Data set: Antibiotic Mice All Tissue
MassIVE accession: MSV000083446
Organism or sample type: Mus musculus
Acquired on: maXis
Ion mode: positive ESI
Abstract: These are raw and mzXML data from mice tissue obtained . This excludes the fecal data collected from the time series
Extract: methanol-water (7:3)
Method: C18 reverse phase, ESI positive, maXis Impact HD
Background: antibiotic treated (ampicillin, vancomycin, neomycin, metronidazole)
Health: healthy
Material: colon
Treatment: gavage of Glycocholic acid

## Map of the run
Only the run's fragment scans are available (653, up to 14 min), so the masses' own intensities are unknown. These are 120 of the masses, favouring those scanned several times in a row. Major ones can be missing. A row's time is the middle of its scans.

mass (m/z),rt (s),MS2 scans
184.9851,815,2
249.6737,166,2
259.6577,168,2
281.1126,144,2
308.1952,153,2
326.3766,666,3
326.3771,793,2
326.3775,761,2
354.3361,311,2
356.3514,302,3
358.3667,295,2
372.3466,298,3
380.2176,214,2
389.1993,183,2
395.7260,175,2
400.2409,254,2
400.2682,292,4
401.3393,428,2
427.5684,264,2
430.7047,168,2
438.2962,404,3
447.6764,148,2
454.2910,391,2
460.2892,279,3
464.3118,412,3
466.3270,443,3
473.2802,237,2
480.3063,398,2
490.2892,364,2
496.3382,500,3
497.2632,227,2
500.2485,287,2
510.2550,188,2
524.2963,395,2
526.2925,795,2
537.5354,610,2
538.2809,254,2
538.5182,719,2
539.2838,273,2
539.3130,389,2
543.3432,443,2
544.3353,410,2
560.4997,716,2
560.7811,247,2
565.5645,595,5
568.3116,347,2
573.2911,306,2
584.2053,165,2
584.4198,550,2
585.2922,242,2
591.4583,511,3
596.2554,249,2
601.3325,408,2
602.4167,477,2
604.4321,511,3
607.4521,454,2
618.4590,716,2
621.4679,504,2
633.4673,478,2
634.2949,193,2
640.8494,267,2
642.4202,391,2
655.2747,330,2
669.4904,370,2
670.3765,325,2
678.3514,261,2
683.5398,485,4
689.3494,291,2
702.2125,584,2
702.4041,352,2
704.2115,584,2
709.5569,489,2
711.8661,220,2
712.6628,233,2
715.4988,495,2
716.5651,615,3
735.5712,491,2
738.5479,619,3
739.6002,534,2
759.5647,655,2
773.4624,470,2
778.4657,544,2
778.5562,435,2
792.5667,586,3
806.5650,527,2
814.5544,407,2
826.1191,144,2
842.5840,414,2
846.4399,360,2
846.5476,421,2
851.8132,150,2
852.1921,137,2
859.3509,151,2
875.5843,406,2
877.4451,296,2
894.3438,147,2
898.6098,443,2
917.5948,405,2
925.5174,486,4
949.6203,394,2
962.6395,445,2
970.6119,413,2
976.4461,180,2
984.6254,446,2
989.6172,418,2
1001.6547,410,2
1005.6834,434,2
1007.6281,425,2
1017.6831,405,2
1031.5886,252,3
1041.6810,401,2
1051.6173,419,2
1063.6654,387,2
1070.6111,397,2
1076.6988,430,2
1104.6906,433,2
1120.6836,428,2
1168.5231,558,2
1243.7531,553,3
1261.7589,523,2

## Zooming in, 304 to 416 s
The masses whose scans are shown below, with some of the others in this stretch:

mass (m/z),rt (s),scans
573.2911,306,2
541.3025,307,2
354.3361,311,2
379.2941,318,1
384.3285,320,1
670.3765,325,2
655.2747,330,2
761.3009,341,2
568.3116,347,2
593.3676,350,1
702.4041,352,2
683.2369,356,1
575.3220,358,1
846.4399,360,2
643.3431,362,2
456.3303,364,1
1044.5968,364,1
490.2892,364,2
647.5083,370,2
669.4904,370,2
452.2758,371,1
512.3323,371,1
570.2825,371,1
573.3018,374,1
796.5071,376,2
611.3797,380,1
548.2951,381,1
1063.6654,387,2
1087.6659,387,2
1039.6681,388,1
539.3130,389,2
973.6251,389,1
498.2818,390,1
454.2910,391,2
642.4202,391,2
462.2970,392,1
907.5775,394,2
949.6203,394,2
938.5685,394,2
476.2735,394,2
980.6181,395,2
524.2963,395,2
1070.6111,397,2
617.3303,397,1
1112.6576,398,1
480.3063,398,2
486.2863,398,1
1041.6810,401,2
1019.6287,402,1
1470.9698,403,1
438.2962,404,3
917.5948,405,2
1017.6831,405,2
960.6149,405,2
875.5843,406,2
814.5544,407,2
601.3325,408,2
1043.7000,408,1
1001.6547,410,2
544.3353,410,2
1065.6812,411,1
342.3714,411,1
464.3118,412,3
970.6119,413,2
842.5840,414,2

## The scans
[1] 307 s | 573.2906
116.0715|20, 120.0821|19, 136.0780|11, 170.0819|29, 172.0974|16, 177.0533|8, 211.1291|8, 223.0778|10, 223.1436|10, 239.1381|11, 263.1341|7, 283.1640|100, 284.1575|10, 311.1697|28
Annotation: Peaks explained: 283.1640 C14H23N2O4+, 239.1381 C12H19N2O3+, 172.0974 C8H14NO3+, 170.0819 C8H12NO3+. Tentative composition C29H41N4O8+. (p = 0.63)

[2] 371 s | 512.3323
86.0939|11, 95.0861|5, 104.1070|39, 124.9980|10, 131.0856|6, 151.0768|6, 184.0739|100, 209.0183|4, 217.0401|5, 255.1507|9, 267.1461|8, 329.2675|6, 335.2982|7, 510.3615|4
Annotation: Assigned ions: 184.0739 C5H15NO4P+, 104.1070 C5H14NO+. Ion C24H51NO8P+, likely [M+H]+ of C24H50NO8P; structure open. (p = 0.81) Likely class: Glycerophospholipids.

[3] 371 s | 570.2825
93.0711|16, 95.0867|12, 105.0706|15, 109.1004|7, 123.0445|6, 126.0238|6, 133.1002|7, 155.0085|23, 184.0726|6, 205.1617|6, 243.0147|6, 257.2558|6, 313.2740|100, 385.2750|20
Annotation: Tentative composition C28H45NO9P+. This scan alone may not settle the call. (p = 0.66)

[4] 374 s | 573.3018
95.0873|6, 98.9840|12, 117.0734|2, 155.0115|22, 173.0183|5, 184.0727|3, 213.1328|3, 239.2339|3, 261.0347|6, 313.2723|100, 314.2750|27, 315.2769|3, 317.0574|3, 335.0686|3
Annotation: A weak lead: LPI 16:0, C25H49O12P, [M+H]+. This scan alone may not settle the call. (p = 0.65)

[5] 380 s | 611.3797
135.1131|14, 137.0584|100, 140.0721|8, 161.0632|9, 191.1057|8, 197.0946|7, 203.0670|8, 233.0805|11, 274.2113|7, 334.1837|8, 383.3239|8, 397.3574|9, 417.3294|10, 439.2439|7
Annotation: Tentative composition C33H55O10+. This scan alone may not settle the call.

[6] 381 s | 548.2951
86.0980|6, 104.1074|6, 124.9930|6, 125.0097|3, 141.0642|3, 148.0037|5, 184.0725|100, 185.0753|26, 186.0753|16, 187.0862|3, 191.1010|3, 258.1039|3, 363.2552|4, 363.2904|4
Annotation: A weak lead: LPS 20:3, C26H46NO9P, [M+H]+. (p = 0.56)

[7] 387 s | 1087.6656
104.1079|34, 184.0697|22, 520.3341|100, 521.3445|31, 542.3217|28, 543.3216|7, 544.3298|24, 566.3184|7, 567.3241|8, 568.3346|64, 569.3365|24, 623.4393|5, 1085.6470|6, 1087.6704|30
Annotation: Tentative composition C56H101N2O14P2+. This scan alone may not settle the call. Some main peaks are unassigned, so the spectrum may be mixed.

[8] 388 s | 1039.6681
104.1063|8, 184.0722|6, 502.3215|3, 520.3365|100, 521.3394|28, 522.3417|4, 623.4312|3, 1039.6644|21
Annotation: Tentative composition C52H101N2O14P2+. Some main peaks are unassigned, so the spectrum may be mixed.

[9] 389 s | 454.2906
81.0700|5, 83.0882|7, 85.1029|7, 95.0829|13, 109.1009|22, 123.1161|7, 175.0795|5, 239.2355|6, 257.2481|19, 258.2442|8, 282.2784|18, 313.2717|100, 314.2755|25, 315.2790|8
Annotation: Fragments: 282.2784 C18H36NO+, 257.2481 C16H33O2+, 109.1009 C8H13+. LPE 16:0, C21H44NO7P, [M+H]+; lysophosphatidylethanolamine by its class-specific fragments. The spectrum gives chain length, not branching or attachment site.

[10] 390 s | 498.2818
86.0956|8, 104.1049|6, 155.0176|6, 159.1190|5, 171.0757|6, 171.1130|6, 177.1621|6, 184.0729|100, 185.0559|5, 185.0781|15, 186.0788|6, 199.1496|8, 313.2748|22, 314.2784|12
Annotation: A weak lead: LPS 16:0, C22H44NO9P, [M+H]+. This scan alone may not settle the call. (p = 0.50)

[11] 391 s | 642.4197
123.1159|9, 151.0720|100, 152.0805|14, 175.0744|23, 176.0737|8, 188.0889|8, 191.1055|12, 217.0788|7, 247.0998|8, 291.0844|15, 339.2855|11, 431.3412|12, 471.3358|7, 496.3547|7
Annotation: Tentative composition C34H60NO10+. This scan alone may not settle the call. Some main peaks are unassigned, so the spectrum may be mixed.

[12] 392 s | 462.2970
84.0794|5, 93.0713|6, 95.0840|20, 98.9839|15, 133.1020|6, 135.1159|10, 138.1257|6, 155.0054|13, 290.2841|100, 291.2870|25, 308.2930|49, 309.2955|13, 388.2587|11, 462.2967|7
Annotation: Fragments: 388.2587 C20H39NO4P+, 308.2930 C20H38NO+, 290.2841 C20H36N+, 135.1159 C10H15+, 133.1020 C10H13+, 98.9839 H4O4P+. Likely the lipid LPE O-18:3 (C23H44NO6P, [M+H]+). (p = 0.85)

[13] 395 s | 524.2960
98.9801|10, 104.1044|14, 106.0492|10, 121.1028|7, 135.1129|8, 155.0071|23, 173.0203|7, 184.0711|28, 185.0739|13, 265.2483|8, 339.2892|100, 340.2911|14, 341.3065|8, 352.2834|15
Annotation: Likely the lipid LPS 18:1 (C24H46NO9P, [M+H]+). This scan alone may not settle the call. (p = 0.78)

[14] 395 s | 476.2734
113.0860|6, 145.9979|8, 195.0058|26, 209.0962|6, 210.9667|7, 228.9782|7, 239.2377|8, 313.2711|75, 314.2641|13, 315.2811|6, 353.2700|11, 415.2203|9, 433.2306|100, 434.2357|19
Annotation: Elutes with scan 9, and together they fit one molecule, C21H44NO7P, as [M+H]+ there and [M+Na]+ here. Fragments: 433.2306 C19H39NaO7P+, 415.2203 C19H37NaO6P+. A weak lead: LPE 16:0, C21H44NO7P, [M+Na]+. (p = 0.66)

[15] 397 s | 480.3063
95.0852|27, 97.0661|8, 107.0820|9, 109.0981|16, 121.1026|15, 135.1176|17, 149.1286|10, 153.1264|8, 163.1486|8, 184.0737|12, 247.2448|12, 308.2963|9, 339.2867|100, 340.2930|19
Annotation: Neutral losses: C2H8NO4P to 339.2867. Ion formula C23H47NO7P+; adduct and structure open. This scan alone may not settle the call.

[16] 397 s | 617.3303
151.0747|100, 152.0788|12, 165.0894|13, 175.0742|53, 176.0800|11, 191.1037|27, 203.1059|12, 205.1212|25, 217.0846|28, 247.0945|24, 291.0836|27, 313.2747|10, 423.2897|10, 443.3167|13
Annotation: Tentative composition C34H49O10+. (p = 0.75)

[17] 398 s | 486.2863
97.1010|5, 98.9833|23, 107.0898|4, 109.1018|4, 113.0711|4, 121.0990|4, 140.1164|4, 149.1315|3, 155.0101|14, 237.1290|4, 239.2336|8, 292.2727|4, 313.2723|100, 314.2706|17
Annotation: A weak lead: LPG 16:0, C22H45O9P, [M+H]+. What was isolated is the M+1 isotope of that ion. (p = 0.54)

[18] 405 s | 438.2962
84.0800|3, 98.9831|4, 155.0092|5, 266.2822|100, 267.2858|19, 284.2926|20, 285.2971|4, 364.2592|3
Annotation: Ion formula C21H45NO6P+; adduct and structure open. This scan alone may not settle the call.

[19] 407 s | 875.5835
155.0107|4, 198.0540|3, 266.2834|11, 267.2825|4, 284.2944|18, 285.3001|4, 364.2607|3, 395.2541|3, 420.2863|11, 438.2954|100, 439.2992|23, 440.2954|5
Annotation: Tentative composition C42H89N2O12P2+. Another ion of the same compound would help confirm this. (p = 0.81)

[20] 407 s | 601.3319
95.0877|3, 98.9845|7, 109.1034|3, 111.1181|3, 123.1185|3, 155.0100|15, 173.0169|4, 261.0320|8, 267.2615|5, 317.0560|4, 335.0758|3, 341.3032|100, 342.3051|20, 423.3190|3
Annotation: Peaks explained: 341.3032 C21H41O3+, 155.0100 C3H8O5P+, 98.9845 H4O4P+. Likely the lipid LPI 18:0 (C27H53O12P, [M+H]+). (p = 0.76)

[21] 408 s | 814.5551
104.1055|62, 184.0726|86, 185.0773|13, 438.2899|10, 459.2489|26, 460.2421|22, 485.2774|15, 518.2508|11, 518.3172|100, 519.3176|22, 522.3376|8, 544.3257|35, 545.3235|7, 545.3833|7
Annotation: Tentative composition C44H81NO10P+. This scan alone may not settle the call.

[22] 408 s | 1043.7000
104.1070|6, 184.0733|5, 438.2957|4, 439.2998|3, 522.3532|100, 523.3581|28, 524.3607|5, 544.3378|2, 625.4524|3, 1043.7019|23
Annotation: Ion formula C52H105N2O14P2+; adduct and structure open. Some main peaks are unassigned, so the spectrum may be mixed.

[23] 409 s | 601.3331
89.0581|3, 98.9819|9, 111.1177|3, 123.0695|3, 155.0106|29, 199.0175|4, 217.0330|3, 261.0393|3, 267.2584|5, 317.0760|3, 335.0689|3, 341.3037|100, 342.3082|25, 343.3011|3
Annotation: Likely the lipid LPI 18:0 (C27H53O12P, [M+H]+). This scan alone may not settle the call. (p = 0.71)

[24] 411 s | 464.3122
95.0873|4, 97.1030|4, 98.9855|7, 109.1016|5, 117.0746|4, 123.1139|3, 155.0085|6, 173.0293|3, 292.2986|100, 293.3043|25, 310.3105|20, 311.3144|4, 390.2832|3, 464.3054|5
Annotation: A weak lead: LPE O-18:2, C23H46NO6P, [M+H]+. This scan alone may not settle the call. (p = 0.67)

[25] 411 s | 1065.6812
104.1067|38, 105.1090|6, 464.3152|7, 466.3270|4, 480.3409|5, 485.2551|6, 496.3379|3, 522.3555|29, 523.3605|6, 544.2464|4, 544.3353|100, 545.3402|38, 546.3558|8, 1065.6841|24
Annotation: Ion formula C52H104N2NaO14P2+; adduct and structure open. This scan alone may not settle the call. Some main peaks are unassigned, so the spectrum may be mixed.

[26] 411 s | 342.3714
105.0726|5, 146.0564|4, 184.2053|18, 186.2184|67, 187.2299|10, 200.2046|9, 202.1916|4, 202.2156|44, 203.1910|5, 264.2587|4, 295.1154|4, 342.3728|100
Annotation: Ion formula C22H48NO+; adduct and structure open. This scan alone may not settle the call.

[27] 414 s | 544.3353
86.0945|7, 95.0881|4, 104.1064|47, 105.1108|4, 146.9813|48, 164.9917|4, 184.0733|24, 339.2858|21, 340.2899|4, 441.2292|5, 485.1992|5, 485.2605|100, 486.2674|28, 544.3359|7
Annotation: Tentative composition C28H51NO7P+. This scan alone may not settle the call.

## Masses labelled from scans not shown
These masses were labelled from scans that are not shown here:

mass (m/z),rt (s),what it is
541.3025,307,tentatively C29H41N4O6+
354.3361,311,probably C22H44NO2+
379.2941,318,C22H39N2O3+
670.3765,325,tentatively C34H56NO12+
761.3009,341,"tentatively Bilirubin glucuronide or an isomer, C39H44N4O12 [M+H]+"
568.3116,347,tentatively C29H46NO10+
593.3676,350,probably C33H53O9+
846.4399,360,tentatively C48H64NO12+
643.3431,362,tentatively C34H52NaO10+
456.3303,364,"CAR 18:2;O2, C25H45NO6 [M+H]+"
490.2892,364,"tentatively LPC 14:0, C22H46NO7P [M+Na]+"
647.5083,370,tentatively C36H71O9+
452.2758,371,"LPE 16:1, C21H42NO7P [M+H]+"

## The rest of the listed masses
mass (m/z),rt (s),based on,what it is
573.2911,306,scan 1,tentatively C29H41N4O8+
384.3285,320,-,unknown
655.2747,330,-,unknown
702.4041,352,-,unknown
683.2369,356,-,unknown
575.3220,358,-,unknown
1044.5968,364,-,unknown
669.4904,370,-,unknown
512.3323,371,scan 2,probably C24H50NO8P [M+H]+
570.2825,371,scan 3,tentatively C28H45NO9P+
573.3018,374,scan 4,"tentatively LPI 16:0, C25H49O12P [M+H]+"
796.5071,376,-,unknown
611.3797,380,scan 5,tentatively C33H55O10+
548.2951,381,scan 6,"tentatively LPS 20:3, C26H46NO9P [M+H]+"
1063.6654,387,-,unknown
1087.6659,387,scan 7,tentatively C56H101N2O14P2+ (the spectrum may be mixed)
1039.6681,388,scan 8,tentatively C52H101N2O14P2+ (the spectrum may be mixed)
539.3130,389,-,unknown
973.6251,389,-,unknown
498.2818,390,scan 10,"tentatively LPS 16:0, C22H44NO9P [M+H]+"
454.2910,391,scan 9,"LPE 16:0, C21H44NO7P [M+H]+"
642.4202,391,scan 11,tentatively C34H60NO10+ (the spectrum may be mixed)
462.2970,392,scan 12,"likely LPE O-18:3, C23H44NO6P [M+H]+"
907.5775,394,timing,probably [2M+H]+ of the molecule that gives 454.2910 (LPE 16:0)
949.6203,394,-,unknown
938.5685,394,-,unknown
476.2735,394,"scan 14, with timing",probably [M+Na]+ of the molecule that gives 454.2910 (LPE 16:0)
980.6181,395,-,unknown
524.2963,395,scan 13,"likely LPS 18:1, C24H46NO9P [M+H]+"
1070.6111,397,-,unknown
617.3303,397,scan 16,tentatively C34H49O10+
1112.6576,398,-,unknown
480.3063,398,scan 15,probably C23H47NO7P+
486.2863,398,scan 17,perhaps an isotope peak of C22H46O9P+
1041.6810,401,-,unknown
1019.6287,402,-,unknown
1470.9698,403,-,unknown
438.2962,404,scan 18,probably C21H45NO6P+
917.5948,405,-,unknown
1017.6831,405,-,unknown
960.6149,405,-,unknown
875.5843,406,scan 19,tentatively C42H89N2O12P2+
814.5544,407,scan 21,tentatively C44H81NO10P+
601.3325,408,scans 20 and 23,"likely LPI 18:0, C27H53O12P [M+H]+"
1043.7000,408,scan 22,probably C52H105N2O14P2+ (the spectrum may be mixed)
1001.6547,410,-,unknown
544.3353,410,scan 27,tentatively C28H51NO7P+
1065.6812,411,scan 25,probably C52H104N2NaO14P2+ (the spectrum may be mixed)
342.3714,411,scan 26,probably C22H48NO+
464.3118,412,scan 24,"tentatively LPE O-18:2, C23H46NO6P [M+H]+"
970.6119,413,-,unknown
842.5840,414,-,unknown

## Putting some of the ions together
- At 391 s, 3 masses probably come from one molecule, LPE 16:0 (C21H44NO7P): 454.2910 [M+H]+, 476.2735 [M+Na]+ and 907.5775 [2M+H]+.